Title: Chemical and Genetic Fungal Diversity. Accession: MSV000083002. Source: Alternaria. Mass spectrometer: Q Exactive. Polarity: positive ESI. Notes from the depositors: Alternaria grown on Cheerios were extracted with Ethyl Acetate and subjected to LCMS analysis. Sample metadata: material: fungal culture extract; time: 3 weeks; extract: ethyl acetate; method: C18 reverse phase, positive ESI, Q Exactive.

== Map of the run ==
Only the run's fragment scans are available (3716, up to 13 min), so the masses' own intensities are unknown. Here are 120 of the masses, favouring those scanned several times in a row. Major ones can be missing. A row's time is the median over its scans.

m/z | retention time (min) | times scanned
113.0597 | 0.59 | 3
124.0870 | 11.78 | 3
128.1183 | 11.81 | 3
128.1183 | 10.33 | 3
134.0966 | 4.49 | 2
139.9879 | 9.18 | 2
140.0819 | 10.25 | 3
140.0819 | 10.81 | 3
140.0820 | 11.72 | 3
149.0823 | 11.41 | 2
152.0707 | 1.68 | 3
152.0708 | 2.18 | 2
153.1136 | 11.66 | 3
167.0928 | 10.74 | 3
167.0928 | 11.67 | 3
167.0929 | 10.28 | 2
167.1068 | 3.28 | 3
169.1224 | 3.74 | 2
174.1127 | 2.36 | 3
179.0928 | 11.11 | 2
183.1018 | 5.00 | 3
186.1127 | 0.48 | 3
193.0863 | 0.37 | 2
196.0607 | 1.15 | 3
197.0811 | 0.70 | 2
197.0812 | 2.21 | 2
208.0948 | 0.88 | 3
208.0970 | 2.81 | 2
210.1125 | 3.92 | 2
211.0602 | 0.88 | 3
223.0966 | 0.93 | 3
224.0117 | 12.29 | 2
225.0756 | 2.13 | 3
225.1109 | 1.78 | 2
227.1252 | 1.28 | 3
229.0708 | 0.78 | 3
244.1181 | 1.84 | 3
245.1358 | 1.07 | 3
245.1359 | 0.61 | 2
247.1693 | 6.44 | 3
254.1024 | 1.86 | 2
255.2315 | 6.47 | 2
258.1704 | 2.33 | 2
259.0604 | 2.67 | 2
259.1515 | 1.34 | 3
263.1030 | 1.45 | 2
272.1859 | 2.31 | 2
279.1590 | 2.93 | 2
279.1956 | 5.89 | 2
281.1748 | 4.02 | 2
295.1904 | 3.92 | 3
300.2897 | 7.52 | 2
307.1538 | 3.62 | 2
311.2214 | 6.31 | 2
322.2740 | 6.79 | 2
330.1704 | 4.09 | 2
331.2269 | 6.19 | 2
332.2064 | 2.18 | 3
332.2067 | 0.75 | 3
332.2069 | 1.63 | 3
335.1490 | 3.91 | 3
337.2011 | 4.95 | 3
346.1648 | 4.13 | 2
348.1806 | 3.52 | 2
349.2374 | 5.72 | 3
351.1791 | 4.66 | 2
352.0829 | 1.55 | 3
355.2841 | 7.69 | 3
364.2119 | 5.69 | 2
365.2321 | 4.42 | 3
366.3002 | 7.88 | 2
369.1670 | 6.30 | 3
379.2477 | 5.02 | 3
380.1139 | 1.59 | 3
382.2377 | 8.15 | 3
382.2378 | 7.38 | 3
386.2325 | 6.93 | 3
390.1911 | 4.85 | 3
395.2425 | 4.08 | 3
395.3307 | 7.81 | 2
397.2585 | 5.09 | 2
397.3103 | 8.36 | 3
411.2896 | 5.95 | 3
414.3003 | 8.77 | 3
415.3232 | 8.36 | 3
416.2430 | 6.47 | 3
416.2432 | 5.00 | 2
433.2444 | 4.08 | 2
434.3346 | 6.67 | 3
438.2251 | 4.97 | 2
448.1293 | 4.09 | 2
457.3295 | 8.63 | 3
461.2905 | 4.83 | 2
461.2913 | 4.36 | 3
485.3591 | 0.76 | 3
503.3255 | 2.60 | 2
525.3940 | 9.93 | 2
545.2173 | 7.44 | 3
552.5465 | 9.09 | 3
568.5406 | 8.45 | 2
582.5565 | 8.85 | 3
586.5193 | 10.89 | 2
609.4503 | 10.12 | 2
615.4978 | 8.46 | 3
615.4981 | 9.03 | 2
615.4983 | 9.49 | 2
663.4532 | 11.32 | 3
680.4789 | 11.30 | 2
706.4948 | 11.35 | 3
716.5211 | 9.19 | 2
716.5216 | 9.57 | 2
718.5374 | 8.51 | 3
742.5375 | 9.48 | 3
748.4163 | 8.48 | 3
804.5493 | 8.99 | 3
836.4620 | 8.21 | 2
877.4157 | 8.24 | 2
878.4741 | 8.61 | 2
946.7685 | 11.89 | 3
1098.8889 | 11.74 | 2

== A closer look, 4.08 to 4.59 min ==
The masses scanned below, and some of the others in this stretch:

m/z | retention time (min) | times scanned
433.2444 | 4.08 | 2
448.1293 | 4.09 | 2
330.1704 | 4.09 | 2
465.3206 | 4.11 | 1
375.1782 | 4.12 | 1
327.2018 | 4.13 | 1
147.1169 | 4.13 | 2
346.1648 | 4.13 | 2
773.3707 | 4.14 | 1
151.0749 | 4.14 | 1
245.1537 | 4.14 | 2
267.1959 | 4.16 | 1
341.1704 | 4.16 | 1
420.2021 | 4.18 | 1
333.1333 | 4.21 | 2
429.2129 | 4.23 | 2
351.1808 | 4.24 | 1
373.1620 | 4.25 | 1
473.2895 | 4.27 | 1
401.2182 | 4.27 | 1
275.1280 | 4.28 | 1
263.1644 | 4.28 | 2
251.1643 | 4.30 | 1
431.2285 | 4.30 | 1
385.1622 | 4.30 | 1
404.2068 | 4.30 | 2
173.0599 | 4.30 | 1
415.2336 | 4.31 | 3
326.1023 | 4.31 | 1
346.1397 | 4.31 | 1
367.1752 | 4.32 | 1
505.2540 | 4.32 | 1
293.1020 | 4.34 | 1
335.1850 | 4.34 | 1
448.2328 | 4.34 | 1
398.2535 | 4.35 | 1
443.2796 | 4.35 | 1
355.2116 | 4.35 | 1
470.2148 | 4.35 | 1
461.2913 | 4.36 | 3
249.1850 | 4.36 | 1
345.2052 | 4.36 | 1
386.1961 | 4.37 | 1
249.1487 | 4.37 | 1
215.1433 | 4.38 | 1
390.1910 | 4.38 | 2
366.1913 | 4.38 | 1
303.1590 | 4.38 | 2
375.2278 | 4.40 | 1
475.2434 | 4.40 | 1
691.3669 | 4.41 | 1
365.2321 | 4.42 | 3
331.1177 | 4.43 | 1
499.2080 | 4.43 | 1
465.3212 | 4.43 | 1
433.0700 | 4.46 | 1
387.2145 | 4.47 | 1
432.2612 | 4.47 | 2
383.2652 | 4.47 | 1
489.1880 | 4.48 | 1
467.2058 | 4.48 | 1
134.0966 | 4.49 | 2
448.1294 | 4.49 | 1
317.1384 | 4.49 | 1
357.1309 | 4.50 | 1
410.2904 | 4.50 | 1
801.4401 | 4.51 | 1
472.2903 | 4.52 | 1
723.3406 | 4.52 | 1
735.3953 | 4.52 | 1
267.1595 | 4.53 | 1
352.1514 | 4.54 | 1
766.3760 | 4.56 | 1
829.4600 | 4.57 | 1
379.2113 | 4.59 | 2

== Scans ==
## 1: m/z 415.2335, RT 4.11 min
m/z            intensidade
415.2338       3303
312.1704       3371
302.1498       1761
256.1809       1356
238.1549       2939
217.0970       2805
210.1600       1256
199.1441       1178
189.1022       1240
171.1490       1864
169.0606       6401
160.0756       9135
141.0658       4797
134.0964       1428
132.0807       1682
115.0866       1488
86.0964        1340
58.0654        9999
Level 3: C22H30N4O4 | [M+H]+ | Tentoxin or isomer | CC(C)CC1NC(=O)C(C)N(C)C(=O)CNC(=O)C(=Cc2ccccc2)N(C)C1=O.
Fragment ions:
- m/z 58.0654 C3H8N+
- m/z 86.0964 C5H12N+
- m/z 115.0866 C5H11N2O+
- m/z 132.0807 C9H10N+
- m/z 160.0756 C10H10NO+
- m/z 171.1490 C9H19N2O+
- m/z 189.1022 C11H13N2O+
- m/z 199.1441 C10H19N2O2+
- m/z 210.1600 C11H20N3O+
- m/z 217.0970 C12H13N2O2+ loss of C10H18N2O2
- m/z 238.1549 C12H20N3O2+ loss of C10H11NO2
- m/z 256.1809 C16H22N3+ loss of C6H9NO4
- m/z 302.1498 C16H20N3O3+ loss of C6H11NO
- m/z 312.1704 C18H22N3O2+ loss of C4H9NO2
- m/z 415.2338 C22H31N4O4+ (precursor)

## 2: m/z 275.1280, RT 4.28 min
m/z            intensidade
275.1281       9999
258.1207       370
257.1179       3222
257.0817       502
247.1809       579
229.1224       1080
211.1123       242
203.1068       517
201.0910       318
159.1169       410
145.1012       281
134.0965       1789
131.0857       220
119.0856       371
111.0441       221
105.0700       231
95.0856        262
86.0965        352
Losses from the precursor: H2O to 257.1179, CH2O2 to 229.1224. Small ions: 159.1169 C12H15+, 145.1012 C11H13+, 134.0965 C9H12N+, 131.0857 C10H11+, 119.0856 C9H11+, 111.0441 C6H7O2+, 105.0700 C8H9+, 95.0856 C7H11+, 86.0965 C5H12N+. Formula: undetermined. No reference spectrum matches.

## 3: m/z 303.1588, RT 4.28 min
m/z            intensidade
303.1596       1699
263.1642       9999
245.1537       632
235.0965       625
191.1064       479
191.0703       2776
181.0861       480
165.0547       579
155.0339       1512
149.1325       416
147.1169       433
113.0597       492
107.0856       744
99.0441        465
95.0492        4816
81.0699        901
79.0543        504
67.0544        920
Ion formula C18H23O4+; adduct and structure open. (p = 1.00).
Fragment ions:
- m/z 67.0544 C5H7+
- m/z 79.0543 C6H7+
- m/z 81.0699 C6H9+
- m/z 95.0492 C6H7O+
- m/z 99.0441 C5H7O2+
- m/z 107.0856 C8H11+ loss of C10H12O4
- m/z 113.0597 C6H9O2+ loss of C12H14O2
- m/z 149.1325 C11H17+ loss of C7H6O4
- m/z 155.0339 C7H7O4+ loss of C11H16
- m/z 165.0547 C9H9O3+ loss of C9H14O
- m/z 181.0861 C10H13O3+ loss of C8H10O
- m/z 191.0703 C11H11O3+ loss of C7H12O
- m/z 191.1064 C12H15O2+ loss of C6H8O2
- m/z 235.0965 C13H15O4+ loss of C5H8
- m/z 245.1537 C16H21O2+ loss of C2H2O2
- m/z 303.1596 C18H23O4+ (precursor)

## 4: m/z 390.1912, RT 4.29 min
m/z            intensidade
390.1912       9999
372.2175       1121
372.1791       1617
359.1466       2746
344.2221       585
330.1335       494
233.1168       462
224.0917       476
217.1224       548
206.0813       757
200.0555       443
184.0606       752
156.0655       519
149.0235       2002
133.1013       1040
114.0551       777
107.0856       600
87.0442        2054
C21H28NO6+; most likely C21H27NO6 as [M+H]+. No structure assigned. (p = 0.85).
Fragment ions:
- m/z 87.0442 C4H7O2+
- m/z 107.0856 C8H11+
- m/z 114.0551 C5H8NO2+
- m/z 149.0235 C8H5O3+
- m/z 156.0655 C7H10NO3+
- m/z 184.0606 C8H10NO4+
- m/z 200.0555 C8H10NO5+ loss of C13H18O
- m/z 206.0813 C11H12NO3+ loss of C10H16O3
- m/z 217.1224 C14H17O2+ loss of C7H11NO4
- m/z 224.0917 C11H14NO4+ loss of C10H14O2
- m/z 233.1168 C14H17O3+ loss of C7H11NO3
- m/z 330.1335 C18H20NO5+ loss of C3H8O
- m/z 390.1912 C21H28NO6+ (precursor)

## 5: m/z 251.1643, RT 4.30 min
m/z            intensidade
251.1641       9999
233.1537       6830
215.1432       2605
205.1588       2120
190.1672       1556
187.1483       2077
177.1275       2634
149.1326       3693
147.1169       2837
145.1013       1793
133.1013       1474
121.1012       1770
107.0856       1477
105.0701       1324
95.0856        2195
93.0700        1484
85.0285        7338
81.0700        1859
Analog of 1-methyl-4-(6-methylhept-5-en-2-yl)-2,3-dioxabicyclo[2.2.2]oct-5-ene (CC(C)=CCCC(C)C12C=CC(C)(CC1)OO2); mass difference +13.9793, +O -H2. Likely C15H22O3, observed as [M+H]+. The link is tentative.
Fragment ions:
- m/z 81.0700 C6H9+ loss of C9H14O3
- m/z 85.0285 C4H5O2+ loss of C11H18O
- m/z 93.0700 C7H9+ loss of C8H14O3
- m/z 95.0856 C7H11+ loss of C8H12O3
- m/z 105.0701 C8H9+ loss of C7H14O3
- m/z 107.0856 C8H11+ loss of C7H12O3
- m/z 145.1013 C11H13+ loss of C4H10O3
- m/z 149.1326 C11H17+ loss of C4H6O3
- m/z 205.1588 C14H21O+ loss of CH2O2
- m/z 215.1432 C15H19O+ loss of 2 H2O
- m/z 233.1537 C15H21O2+ loss of H2O
- m/z 251.1641 C15H23O3+ (precursor)

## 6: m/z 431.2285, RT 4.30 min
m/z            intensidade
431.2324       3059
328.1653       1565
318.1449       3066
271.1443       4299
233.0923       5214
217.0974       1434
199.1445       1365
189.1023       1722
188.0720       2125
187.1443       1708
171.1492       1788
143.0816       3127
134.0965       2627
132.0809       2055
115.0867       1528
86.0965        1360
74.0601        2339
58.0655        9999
C22H31N4O5+; most likely C22H30N4O5 as [M+H]+. No structure assigned. (p = 0.93).
Fragment ions:
- m/z 58.0655 C3H8N+
- m/z 74.0601 C3H8NO+
- m/z 86.0965 C5H12N+
- m/z 115.0867 C5H11N2O+
- m/z 132.0809 C9H10N+
- m/z 134.0965 C9H12N+
- m/z 143.0816 C6H11N2O2+
- m/z 171.1492 C9H19N2O+
- m/z 187.1443 C9H19N2O2+
- m/z 189.1023 C11H13N2O+
- m/z 199.1445 C10H19N2O2+
- m/z 217.0974 C12H13N2O2+
- m/z 233.0923 C12H13N2O3+ loss of C10H18N2O2
- m/z 271.1443 C16H19N2O2+ loss of C6H12N2O3
- m/z 318.1449 C16H20N3O4+ loss of C6H11NO
- m/z 328.1653 C18H22N3O3+ loss of C4H9NO2
- m/z 431.2324 C22H31N4O5+ (precursor)

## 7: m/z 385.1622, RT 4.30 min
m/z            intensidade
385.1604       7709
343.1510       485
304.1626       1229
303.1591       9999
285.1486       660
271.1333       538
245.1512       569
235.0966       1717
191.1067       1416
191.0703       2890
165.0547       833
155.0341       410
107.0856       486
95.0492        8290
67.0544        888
C20H26NaO6+; most likely C20H26O6 as [M+Na]+. No structure assigned. (p = 0.94).
Fragment ions:
- m/z 67.0544 C5H7+
- m/z 95.0492 C6H7O+
- m/z 107.0856 C8H11+
- m/z 155.0341 C7H7O4+
- m/z 165.0547 C9H9O3+
- m/z 191.0703 C11H11O3+ loss of C9H15NaO3
- m/z 191.1067 C12H15O2+ loss of C8H11NaO4
- m/z 235.0966 C13H15O4+ loss of C7H11NaO2
- m/z 245.1512 C14H22NaO2+ loss of C6H4O4
- m/z 271.1333 C17H19O3+ loss of C3H7NaO3
- m/z 285.1486 C18H21O3+ loss of C2H5NaO3
- m/z 303.1591 C18H23O4+ loss of C2H3NaO2
- m/z 343.1510 C18H24NaO5+ loss of C2H2O
- m/z 385.1604 C20H26NaO6+ (precursor)

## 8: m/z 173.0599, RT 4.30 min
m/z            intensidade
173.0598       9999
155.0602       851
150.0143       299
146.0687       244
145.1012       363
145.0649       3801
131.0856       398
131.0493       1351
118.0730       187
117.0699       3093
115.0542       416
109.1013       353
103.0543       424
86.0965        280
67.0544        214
Ion formula C11H9O2+; adduct and structure open. (p = 1.00).
Fragment ions:
- m/z 103.0543 C8H7+ loss of C3H2O2
- m/z 115.0542 C9H7+ loss of C2H2O2
- m/z 117.0699 C9H9+ loss of C2O2
- m/z 131.0493 C9H7O+ loss of C2H2O
- m/z 145.0649 C10H9O+ loss of CO
- m/z 173.0598 C11H9O2+ (precursor)

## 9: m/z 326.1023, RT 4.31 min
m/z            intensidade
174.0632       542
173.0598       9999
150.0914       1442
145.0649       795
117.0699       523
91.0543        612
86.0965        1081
Ion formula C18H16NO5+; adduct and structure open. (p = 1.00). Likely class: Benzene and substituted derivatives.
Fragment ions:
- m/z 91.0543 C7H7+
- m/z 117.0699 C9H9+
- m/z 145.0649 C10H9O+ loss of C8H7NO4
- m/z 173.0598 C11H9O2+ loss of C7H7NO3

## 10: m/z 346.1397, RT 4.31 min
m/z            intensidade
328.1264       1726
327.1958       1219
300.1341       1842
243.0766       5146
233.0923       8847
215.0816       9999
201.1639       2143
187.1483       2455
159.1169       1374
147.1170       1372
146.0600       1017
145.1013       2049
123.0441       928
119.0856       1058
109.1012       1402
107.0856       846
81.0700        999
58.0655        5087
Tentative composition C17H20N3O5+. (p = 0.77).
Fragment ions:
- m/z 58.0655 C3H8N+
- m/z 81.0700 C6H9+
- m/z 107.0856 C8H11+
- m/z 109.1012 C8H13+
- m/z 119.0856 C9H11+
- m/z 123.0441 C7H7O2+
- m/z 145.1013 C11H13+
- m/z 146.0600 C9H8NO+
- m/z 159.1169 C12H15+ loss of C5H5N3O5
- m/z 187.1483 C14H19+ loss of C3HN3O5
- m/z 215.0816 C12H11N2O2+ loss of C5H9NO3
- m/z 233.0923 C12H13N2O3+ loss of C5H7NO2
- m/z 243.0766 C13H11N2O3+ loss of C4H9NO2
- m/z 300.1341 C16H18N3O3+ loss of CH2O2

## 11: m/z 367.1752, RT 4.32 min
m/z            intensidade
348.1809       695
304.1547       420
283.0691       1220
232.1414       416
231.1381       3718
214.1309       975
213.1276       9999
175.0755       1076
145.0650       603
C19H27O7+; most likely C19H26O7 as [M+H]+. No structure assigned. (p = 0.98). Likely class: Prenol lipids.
Fragment ions:
- m/z 145.0650 C10H9O+
- m/z 175.0755 C11H11O2+ loss of C8H16O5
- m/z 213.1276 C15H17O+ loss of C4H10O6
- m/z 231.1381 C15H19O2+ loss of C4H8O5

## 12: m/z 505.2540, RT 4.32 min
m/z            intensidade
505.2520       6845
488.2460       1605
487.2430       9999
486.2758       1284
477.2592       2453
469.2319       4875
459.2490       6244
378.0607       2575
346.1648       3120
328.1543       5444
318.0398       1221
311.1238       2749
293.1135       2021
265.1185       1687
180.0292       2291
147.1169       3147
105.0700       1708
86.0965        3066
C26H37N2O8+; most likely C26H36N2O8 as [M+H]+. No structure assigned. This scan alone may not settle the call. (p = 0.74).
Fragment ions:
- m/z 86.0965 C5H12N+
- m/z 105.0700 C8H9+
- m/z 180.0292 C8H6NO4+
- m/z 265.1185 C13H17N2O4+
- m/z 293.1135 C14H17N2O5+
- m/z 311.1238 C14H19N2O6+ loss of C12H18O2
- m/z 328.1543 C19H22NO4+ loss of C7H15NO4
- m/z 346.1648 C19H24NO5+ loss of C7H13NO3
- m/z 459.2490 C25H35N2O6+ loss of CH2O2
- m/z 469.2319 C26H33N2O6+ loss of 2 H2O
- m/z 477.2592 C25H37N2O7+ loss of CO
- m/z 487.2430 C26H35N2O7+ loss of H2O
- m/z 505.2520 C26H37N2O8+ (precursor)

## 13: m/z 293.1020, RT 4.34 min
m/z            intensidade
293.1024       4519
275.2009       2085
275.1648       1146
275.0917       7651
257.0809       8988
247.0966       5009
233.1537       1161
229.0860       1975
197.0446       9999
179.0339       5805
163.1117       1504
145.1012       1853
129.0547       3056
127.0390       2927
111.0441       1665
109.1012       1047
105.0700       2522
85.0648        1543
C15H17O6+; most likely C15H16O6 as [M+H]+. No structure assigned. (p = 0.76).
Fragment ions:
- m/z 85.0648 C5H9O+
- m/z 105.0700 C8H9+ loss of C7H8O6
- m/z 109.1012 C8H13+ loss of C7H4O6
- m/z 111.0441 C6H7O2+ loss of C9H10O4
- m/z 127.0390 C6H7O3+ loss of C9H10O3
- m/z 129.0547 C6H9O3+ loss of C9H8O3
- m/z 145.1012 C11H13+ loss of C4H4O6
- m/z 163.1117 C11H15O+ loss of C4H2O5
- m/z 179.0339 C9H7O4+ loss of C6H10O2
- m/z 197.0446 C9H9O5+ loss of C6H8O
- m/z 229.0860 C14H13O3+ loss of CH2O2 + H2O
- m/z 247.0966 C14H15O4+ loss of CH2O2
- m/z 257.0809 C15H13O4+ loss of 2 H2O
- m/z 275.0917 C15H15O5+ loss of H2O
- m/z 293.1024 C15H17O6+ (precursor)

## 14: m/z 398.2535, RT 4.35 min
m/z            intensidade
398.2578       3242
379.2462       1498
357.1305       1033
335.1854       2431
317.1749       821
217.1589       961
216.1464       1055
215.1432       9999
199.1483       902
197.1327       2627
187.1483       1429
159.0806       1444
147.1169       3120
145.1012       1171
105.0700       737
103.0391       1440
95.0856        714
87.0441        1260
C21H36NO6+; most likely C21H32O6 as [M+NH4]+. No structure assigned. (p = 0.92).
Fragment ions:
- m/z 87.0441 C4H7O2+
- m/z 95.0856 C7H11+
- m/z 103.0391 C4H7O3+
- m/z 105.0700 C8H9+
- m/z 145.1012 C11H13+
- m/z 159.0806 C11H11O+
- m/z 187.1483 C14H19+
- m/z 197.1327 C15H17+
- m/z 199.1483 C15H19+
- m/z 215.1432 C15H19O+
- m/z 217.1589 C15H21O+ loss of C6H15NO5
- m/z 317.1749 C19H25O4+
- m/z 335.1854 C19H27O5+
- m/z 398.2578 C21H36NO6+ (precursor)

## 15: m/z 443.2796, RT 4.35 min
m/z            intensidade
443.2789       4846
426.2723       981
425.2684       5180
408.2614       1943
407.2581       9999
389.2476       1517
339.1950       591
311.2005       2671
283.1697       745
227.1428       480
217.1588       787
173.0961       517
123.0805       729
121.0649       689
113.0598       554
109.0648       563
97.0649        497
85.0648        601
Ion formula C27H39O5+; adduct and structure open. (p = 1.00).
Fragment ions:
- m/z 85.0648 C5H9O+
- m/z 97.0649 C6H9O+
- m/z 109.0648 C7H9O+
- m/z 113.0598 C6H9O2+
- m/z 121.0649 C8H9O+
- m/z 123.0805 C8H11O+
- m/z 173.0961 C12H13O+
- m/z 217.1588 C15H21O+
- m/z 227.1428 C16H19O+
- m/z 283.1697 C19H23O2+ loss of C8H16O3
- m/z 311.2005 C21H27O2+ loss of C6H12O3
- m/z 339.1950 C22H27O3+ loss of C5H12O2
- m/z 389.2476 C27H33O2+ loss of 3 H2O
- m/z 407.2581 C27H35O3+ loss of 2 H2O
- m/z 425.2684 C27H37O4+ loss of H2O
- m/z 443.2789 C27H39O5+ (precursor)

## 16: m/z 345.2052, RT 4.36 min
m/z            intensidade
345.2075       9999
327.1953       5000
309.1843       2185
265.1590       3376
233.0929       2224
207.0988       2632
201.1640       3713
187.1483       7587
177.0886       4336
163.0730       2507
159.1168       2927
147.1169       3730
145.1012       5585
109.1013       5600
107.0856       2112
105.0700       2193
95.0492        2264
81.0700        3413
Ion formula C21H29O4+; adduct and structure open. (p = 1.00).
Fragment ions:
- m/z 81.0700 C6H9+
- m/z 95.0492 C6H7O+
- m/z 105.0700 C8H9+
- m/z 107.0856 C8H11+
- m/z 109.1013 C8H13+
- m/z 145.1012 C11H13+
- m/z 159.1168 C12H15+ loss of C9H14O4
- m/z 187.1483 C14H19+ loss of C7H10O4
- m/z 201.1640 C15H21+ loss of C6H8O4
- m/z 265.1590 C19H21O+
- m/z 309.1843 C21H25O2+ loss of 2 H2O
- m/z 327.1953 C21H27O3+ loss of H2O
- m/z 345.2075 C21H29O4+ (precursor)

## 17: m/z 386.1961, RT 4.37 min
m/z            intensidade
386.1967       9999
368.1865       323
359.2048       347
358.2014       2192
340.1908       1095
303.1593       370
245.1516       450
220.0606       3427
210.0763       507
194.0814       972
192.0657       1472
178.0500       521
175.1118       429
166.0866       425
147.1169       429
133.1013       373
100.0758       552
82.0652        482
Ion formula C22H28NO5+; adduct and structure open. (p = 0.99).
Fragment ions:
- m/z 82.0652 C5H8N+
- m/z 100.0758 C5H10NO+
- m/z 166.0866 C9H12NO2+
- m/z 175.1118 C12H15O+
- m/z 178.0500 C9H8NO3+
- m/z 192.0657 C10H10NO3+ loss of C12H18O2
- m/z 194.0814 C10H12NO3+ loss of C12H16O2
- m/z 210.0763 C10H12NO4+ loss of C12H16O
- m/z 220.0606 C11H10NO4+ loss of C11H18O
- m/z 303.1593 C18H23O4+ loss of C4H5NO
- m/z 340.1908 C21H26NO3+ loss of CH2O2
- m/z 358.2014 C21H28NO4+ loss of CO
- m/z 368.1865 C22H26NO4+ loss of H2O
- m/z 386.1967 C22H28NO5+ (precursor)

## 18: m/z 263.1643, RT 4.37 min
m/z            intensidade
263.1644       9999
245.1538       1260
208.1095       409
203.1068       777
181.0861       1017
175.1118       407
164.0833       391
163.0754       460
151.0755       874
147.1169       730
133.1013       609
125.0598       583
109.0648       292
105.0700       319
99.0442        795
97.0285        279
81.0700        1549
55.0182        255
Ion formula C16H23O3+; adduct and structure open. (p = 1.00).
Candidates for C16H24O4 [M+H-H2O]+, with the chance of each:
- CC1CCCC=CC2CC(O)CC2C(O)C=CC(=O)O1: 0.28
- something else: 0.72
Fragment ions:
- m/z 55.0182 C3H3O+
- m/z 81.0700 C6H9+ loss of C10H14O3
- m/z 97.0285 C5H5O2+ loss of C11H18O
- m/z 99.0442 C5H7O2+ loss of C11H16O
- m/z 105.0700 C8H9+ loss of C8H14O3
- m/z 109.0648 C7H9O+ loss of C9H14O2
- m/z 125.0598 C7H9O2+ loss of C9H14O
- m/z 151.0755 C9H11O2+ loss of C7H12O
- m/z 163.0754 C10H11O2+ loss of C6H12O
- m/z 164.0833 C10H12O2+•
- m/z 175.1118 C12H15O+ loss of C4H8O2
- m/z 181.0861 C10H13O3+ loss of C6H10
- m/z 203.1068 C13H15O2+ loss of C3H8O
- m/z 208.1095 C12H16O3+•
- m/z 245.1538 C16H21O2+ loss of H2O
- m/z 263.1644 C16H23O3+ (precursor)

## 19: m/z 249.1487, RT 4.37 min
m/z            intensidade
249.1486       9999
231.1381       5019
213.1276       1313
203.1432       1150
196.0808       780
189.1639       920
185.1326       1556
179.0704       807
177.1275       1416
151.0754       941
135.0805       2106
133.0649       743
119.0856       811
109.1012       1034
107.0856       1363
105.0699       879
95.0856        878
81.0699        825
Ion formula C15H21O3+; adduct and structure open. (p = 1.00).
Fragment ions:
- m/z 81.0699 C6H9+ loss of C9H12O3
- m/z 95.0856 C7H11+ loss of C8H10O3
- m/z 105.0699 C8H9+ loss of C7H12O3
- m/z 107.0856 C8H11+ loss of C7H10O3
- m/z 109.1012 C8H13+ loss of C7H8O3
- m/z 119.0856 C9H11+ loss of C6H10O3
- m/z 133.0649 C9H9O+ loss of C6H12O2
- m/z 135.0805 C9H11O+ loss of C6H10O2
- m/z 151.0754 C9H11O2+ loss of C6H10O
- m/z 177.1275 C12H17O+ loss of C3H4O2
- m/z 179.0704 C10H11O3+ loss of C5H10
- m/z 185.1326 C14H17+ loss of CH2O2 + H2O
- m/z 203.1432 C14H19O+ loss of CH2O2
- m/z 213.1276 C15H17O+ loss of 2 H2O
- m/z 231.1381 C15H19O2+ loss of H2O
- m/z 249.1486 C15H21O3+ (precursor)

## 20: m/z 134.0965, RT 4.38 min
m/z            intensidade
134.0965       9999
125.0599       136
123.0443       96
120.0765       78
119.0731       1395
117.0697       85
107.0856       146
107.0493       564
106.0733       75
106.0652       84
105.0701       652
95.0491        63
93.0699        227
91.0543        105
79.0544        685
Ion formula C9H12N+; adduct and structure open. May be an in-source fragment. (p = 1.00).
Fragment ions:
- m/z 79.0544 C6H7+ loss of C3H5N
- m/z 91.0543 C7H7+ loss of C2H5N
- m/z 93.0699 C7H9+ loss of C2H3N
- m/z 105.0701 C8H9+ loss of CH3N
- m/z 106.0652 C7H8N+ loss of C2H4
- m/z 107.0856 C8H11+ loss of HCN
- m/z 117.0697 C9H9+ loss of NH3
- m/z 119.0731 C8H9N+•
- m/z 134.0965 C9H12N+ (precursor)

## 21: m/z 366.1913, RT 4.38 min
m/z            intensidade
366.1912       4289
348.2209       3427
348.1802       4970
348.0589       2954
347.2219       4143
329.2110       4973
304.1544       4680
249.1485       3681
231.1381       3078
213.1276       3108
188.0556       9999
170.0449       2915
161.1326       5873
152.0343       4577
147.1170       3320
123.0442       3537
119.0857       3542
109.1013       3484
C19H28NO6+; most likely C19H27NO6 as [M+H]+. No structure assigned. (p = 0.92).
Fragment ions:
- m/z 109.1013 C8H13+
- m/z 119.0857 C9H11+
- m/z 123.0442 C7H7O2+
- m/z 152.0343 C7H6NO3+
- m/z 161.1326 C12H17+
- m/z 170.0449 C7H8NO4+ loss of C12H20O2
- m/z 188.0556 C7H10NO5+ loss of C12H18O
- m/z 213.1276 C15H17O+ loss of C4H11NO5
- m/z 231.1381 C15H19O2+ loss of C4H9NO4
- m/z 249.1485 C15H21O3+ loss of C4H7NO3
- m/z 304.1544 C17H22NO4+ loss of C2H6O2
- m/z 348.1802 C19H26NO5+ loss of H2O
- m/z 366.1912 C19H28NO6+ (precursor)

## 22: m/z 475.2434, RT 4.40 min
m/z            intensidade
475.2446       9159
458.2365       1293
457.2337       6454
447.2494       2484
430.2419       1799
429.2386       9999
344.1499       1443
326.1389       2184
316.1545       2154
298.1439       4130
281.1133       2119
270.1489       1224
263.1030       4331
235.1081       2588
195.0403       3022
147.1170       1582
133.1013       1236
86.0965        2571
C25H35N2O7+; most likely C25H34N2O7 as [M+H]+. No structure assigned. (p = 0.77).
Fragment ions:
- m/z 86.0965 C5H12N+
- m/z 195.0403 C8H7N2O4+
- m/z 235.1081 C12H15N2O3+
- m/z 263.1030 C13H15N2O4+
- m/z 270.1489 C17H20NO2+
- m/z 281.1133 C13H17N2O5+ loss of C12H18O2
- m/z 298.1439 C18H20NO3+ loss of C7H15NO4
- m/z 316.1545 C18H22NO4+ loss of C7H13NO3
- m/z 326.1389 C19H20NO4+ loss of C6H15NO3
- m/z 344.1499 C19H22NO5+ loss of C6H13NO2
- m/z 429.2386 C24H33N2O5+ loss of CH2O2
- m/z 447.2494 C24H35N2O6+ loss of CO
- m/z 457.2337 C25H33N2O6+ loss of H2O
- m/z 475.2446 C25H35N2O7+ (precursor)

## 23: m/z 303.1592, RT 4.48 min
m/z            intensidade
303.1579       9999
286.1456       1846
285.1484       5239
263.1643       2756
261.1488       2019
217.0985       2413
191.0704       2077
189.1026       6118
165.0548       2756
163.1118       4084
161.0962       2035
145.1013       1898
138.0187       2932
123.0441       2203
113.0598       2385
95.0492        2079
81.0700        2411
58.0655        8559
Ion formula C18H23O4+; adduct and structure open. (p = 1.00).
Fragment ions:
- m/z 81.0700 C6H9+
- m/z 95.0492 C6H7O+
- m/z 113.0598 C6H9O2+ loss of C12H14O2
- m/z 123.0441 C7H7O2+ loss of C11H16O2
- m/z 145.1013 C11H13+ loss of C7H10O4
- m/z 161.0962 C11H13O+ loss of C7H10O3
- m/z 163.1118 C11H15O+ loss of C7H8O3
- m/z 165.0548 C9H9O3+ loss of C9H14O
- m/z 191.0704 C11H11O3+ loss of C7H12O
- m/z 261.1488 C16H21O3+ loss of C2H2O
- m/z 285.1484 C18H21O3+ loss of H2O
- m/z 303.1579 C18H23O4+ (precursor)

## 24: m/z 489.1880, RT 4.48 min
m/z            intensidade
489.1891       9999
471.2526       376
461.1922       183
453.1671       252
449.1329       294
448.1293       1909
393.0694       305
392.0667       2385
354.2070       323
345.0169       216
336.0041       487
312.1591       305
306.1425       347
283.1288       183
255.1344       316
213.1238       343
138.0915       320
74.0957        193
Ion formula C22H31ClN4NaO5+; adduct and structure open. Another ion of the same compound would help confirm this.

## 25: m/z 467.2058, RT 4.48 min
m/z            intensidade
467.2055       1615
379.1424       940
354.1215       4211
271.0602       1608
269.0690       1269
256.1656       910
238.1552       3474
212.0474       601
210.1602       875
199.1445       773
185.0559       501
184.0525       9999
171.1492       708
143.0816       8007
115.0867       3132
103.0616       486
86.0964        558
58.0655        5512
C22H32ClN4O5+; most likely C22H31ClN4O5 as [M+H]+. No structure assigned. (p = 0.97).
Fragment ions:
- m/z 58.0655 C3H8N+
- m/z 86.0964 C5H12N+
- m/z 115.0867 C5H11N2O+
- m/z 143.0816 C6H11N2O2+
- m/z 171.1492 C9H19N2O+
- m/z 184.0525 C9H11ClNO+
- m/z 199.1445 C10H19N2O2+
- m/z 210.1602 C11H20N3O+
- m/z 212.0474 C10H11ClNO2+
- m/z 238.1552 C12H20N3O2+
- m/z 256.1656 C12H22N3O3+
- m/z 269.0690 C12H14ClN2O3+ loss of C10H18N2O2
- m/z 271.0602 C10H12ClN4O3+ loss of C12H20O2
- m/z 354.1215 C16H21ClN3O4+ loss of C6H11NO
- m/z 379.1424 C19H24ClN2O4+ loss of C3H8N2O
- m/z 467.2055 C22H32ClN4O5+ (precursor)

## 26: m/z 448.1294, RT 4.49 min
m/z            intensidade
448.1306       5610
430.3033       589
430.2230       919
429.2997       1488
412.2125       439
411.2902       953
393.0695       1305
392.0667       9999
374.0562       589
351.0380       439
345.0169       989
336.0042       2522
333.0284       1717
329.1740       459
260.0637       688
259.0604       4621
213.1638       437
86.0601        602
Losses from the precursor: C4H8 to 392.0667. Small ions: 86.0601 C4H8NO+. Formula: undetermined. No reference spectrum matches.

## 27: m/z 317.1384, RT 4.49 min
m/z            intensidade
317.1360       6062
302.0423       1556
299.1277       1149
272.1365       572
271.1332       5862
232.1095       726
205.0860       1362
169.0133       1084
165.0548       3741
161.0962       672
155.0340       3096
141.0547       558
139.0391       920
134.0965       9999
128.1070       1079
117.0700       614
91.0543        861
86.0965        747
Tentative composition C18H21O5+. Another ion of the same compound would help confirm this. (p = 0.74).
Fragment ions:
- m/z 91.0543 C7H7+
- m/z 117.0700 C9H9+
- m/z 139.0391 C7H7O3+ loss of C11H14O2
- m/z 141.0547 C7H9O3+ loss of C11H12O2
- m/z 155.0340 C7H7O4+ loss of C11H14O
- m/z 161.0962 C11H13O+ loss of C7H8O4
- m/z 165.0548 C9H9O3+ loss of C9H12O2
- m/z 169.0133 C7H5O5+ loss of C11H16
- m/z 205.0860 C12H13O3+ loss of C6H8O2
- m/z 271.1332 C17H19O3+ loss of CH2O2
- m/z 299.1277 C18H19O4+ loss of H2O
- m/z 317.1360 C18H21O5+ (precursor)

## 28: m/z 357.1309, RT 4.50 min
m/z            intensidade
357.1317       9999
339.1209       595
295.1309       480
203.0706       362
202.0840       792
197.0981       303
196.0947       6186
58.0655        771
C18H22NaO6+; most likely C18H22O6 as [M+Na]+. No structure assigned. (p = 0.95).
Candidates for C18H22O6 [M+Na]+, with the chance of each:
- CC1CCCC(=O)CCC(O)C=Cc2cc(O)cc(O)c2C(=O)O1: 0.06
- 6'-hydroxypestalotiopsone C, CC(O)CCCCCc1cc(=O)c2c(CC(=O)O)cc(O)cc2o1: 0.04
- something else: 0.90
Fragment ions:
- m/z 203.0706 C12H11O3+ loss of C6H11NaO3
- m/z 295.1309 C17H20NaO3+ loss of CH2O3
- m/z 339.1209 C18H20NaO5+ loss of H2O
- m/z 357.1317 C18H22NaO6+ (precursor)

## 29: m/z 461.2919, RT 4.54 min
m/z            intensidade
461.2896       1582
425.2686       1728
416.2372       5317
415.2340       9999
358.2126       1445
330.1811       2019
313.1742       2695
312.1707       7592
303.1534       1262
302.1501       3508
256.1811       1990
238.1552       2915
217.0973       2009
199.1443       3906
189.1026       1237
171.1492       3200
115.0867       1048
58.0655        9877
Small ions: 171.1492 C9H19N2O+, 115.0867 C5H11N2O+, 58.0655 C3H8N+. Formula: undetermined. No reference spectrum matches.

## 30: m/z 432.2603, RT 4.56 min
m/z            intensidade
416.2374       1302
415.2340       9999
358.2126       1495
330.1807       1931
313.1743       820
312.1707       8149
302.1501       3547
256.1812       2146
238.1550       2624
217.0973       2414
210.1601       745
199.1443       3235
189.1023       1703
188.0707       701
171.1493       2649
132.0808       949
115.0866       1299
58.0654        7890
Tentatively Tentoxin, CC(C)CC1NC(=O)C(C)N(C)C(=O)CNC(=O)C(=Cc2ccccc2)N(C)C1=O or a related isomer (C22H30N4O4, [M+NH4]+). (p = 0.66). Likely class: Carboxylic acids and derivatives.
Fragment ions:
- m/z 58.0654 C3H8N+
- m/z 115.0866 C5H11N2O+
- m/z 132.0808 C9H10N+
- m/z 171.1493 C9H19N2O+
- m/z 188.0707 C11H10NO2+
- m/z 189.1023 C11H13N2O+
- m/z 199.1443 C10H19N2O2+
- m/z 210.1601 C11H20N3O+
- m/z 217.0973 C12H13N2O2+
- m/z 238.1550 C12H20N3O2+ loss of C10H14N2O2
- m/z 256.1812 C16H22N3+ loss of C6H12N2O4
- m/z 302.1501 C16H20N3O3+ loss of C6H14N2O
- m/z 312.1707 C18H22N3O2+ loss of C4H12N2O2
- m/z 330.1807 C18H24N3O3+ loss of C4H10N2O
- m/z 358.2126 C20H28N3O3+ loss of C2H6N2O
- m/z 415.2340 C22H31N4O4+ loss of NH3

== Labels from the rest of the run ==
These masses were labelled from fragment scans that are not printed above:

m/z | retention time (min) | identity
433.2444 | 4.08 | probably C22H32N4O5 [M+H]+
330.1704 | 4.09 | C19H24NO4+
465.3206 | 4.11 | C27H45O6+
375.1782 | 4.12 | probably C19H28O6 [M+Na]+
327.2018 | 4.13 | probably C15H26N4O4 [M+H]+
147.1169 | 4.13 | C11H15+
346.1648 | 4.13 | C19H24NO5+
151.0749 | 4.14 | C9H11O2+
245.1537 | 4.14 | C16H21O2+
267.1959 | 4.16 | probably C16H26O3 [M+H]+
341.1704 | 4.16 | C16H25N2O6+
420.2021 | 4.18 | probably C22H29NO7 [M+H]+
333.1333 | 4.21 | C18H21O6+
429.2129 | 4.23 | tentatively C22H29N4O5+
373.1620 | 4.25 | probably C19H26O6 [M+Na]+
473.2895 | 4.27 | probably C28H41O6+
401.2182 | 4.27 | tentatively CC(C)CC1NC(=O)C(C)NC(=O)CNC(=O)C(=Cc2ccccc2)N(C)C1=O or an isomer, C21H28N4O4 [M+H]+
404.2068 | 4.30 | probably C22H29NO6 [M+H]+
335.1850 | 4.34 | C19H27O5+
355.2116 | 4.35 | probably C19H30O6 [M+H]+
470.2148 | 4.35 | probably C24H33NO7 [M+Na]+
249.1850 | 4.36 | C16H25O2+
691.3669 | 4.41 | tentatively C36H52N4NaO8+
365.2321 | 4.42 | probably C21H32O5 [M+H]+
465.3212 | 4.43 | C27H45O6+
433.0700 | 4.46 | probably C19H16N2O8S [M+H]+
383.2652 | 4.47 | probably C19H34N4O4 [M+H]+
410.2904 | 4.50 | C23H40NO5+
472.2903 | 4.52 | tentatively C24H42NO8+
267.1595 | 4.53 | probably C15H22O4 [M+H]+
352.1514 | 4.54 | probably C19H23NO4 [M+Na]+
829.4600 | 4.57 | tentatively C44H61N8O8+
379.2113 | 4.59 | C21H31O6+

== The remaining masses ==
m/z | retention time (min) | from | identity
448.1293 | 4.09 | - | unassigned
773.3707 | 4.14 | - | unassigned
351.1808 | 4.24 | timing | probably [M+H]+ of the molecule that gives 373.1620 (C19H26O6)
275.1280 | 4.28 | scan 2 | unassigned
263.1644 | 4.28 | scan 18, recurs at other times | C16H23O3+ (perhaps background, or a peak's tail)
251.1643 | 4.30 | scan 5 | probably C15H22O3 [M+H]+
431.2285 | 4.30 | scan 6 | probably C22H30N4O5 [M+H]+
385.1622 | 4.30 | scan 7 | probably C20H26O6 [M+Na]+
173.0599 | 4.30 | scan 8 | C11H9O2+
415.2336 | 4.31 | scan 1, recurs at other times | tentatively Tentoxin or an isomer, C22H30N4O4 [M+H]+ (perhaps background, or a peak's tail)
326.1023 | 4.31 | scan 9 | C18H16NO5+
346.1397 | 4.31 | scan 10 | tentatively C17H20N3O5+
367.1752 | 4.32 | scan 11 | probably C19H26O7 [M+H]+
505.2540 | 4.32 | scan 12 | probably C26H36N2O8 [M+H]+
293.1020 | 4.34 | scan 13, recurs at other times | probably C15H16O6 [M+H]+ (perhaps background, or a peak's tail)
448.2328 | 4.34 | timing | probably [M+H]+ of the molecule that gives 470.2148 (C24H33NO7)
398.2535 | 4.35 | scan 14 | probably C21H32O6 [M+NH4]+
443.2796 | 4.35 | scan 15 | C27H39O5+
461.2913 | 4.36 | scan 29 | unassigned
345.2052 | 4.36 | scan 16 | C21H29O4+
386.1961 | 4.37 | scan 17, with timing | probably [M+H-H2O]+ of the molecule that gives 404.2068 (C22H29NO6)
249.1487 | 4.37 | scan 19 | C15H21O3+
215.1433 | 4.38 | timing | probably [M+H-2H2O]+ of the molecule that gives 251.1643 (C15H22O3)
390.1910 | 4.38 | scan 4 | probably C21H27NO6 [M+H]+
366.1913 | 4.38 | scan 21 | probably C19H27NO6 [M+H]+
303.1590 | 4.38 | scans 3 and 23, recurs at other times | C18H23O4+ (perhaps background, or a peak's tail)
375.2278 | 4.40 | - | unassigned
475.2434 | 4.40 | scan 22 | probably C25H34N2O7 [M+H]+
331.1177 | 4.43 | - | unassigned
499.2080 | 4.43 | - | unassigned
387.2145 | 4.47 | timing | probably [M+Na]+ of the molecule that gives 365.2321 (C21H32O5)
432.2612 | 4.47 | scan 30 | tentatively Tentoxin or an isomer, C22H30N4O4 [M+NH4]+
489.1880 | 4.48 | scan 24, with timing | probably [M+Na]+ of the molecule that gives 467.2058 (C22H31ClN4O5)
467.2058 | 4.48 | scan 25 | probably C22H31ClN4O5 [M+H]+
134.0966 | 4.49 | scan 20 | C9H12N+
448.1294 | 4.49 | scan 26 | unassigned
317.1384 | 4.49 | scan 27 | tentatively C18H21O5+
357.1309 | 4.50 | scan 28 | probably C18H22O6 [M+Na]+
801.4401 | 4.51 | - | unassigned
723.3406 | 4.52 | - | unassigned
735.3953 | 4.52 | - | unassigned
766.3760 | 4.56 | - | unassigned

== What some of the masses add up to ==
- At 4.25 min, 2 masses probably come from one molecule, C19H26O6: 373.1620 [M+Na]+ and 351.1808 [M+H]+.
- At 4.30 min, 2 masses probably come from one molecule, C15H22O3: 251.1643 [M+H]+ and 215.1433 [M+H-2H2O]+.
- At 4.30 min, 2 masses probably come from one molecule, C22H29NO6: 404.2068 [M+H]+ and 386.1961 [M+H-H2O]+.
- At 4.35 min, 2 masses probably come from one molecule, C24H33NO7: 470.2148 [M+Na]+ and 448.2328 [M+H]+.
- At 4.42 min, 2 masses probably come from one molecule, C21H32O5: 365.2321 [M+H]+ and 387.2145 [M+Na]+.
- At 4.48 min, 2 masses probably come from one molecule, C22H31ClN4O5: 467.2058 [M+H]+ and 489.1880 [M+Na]+.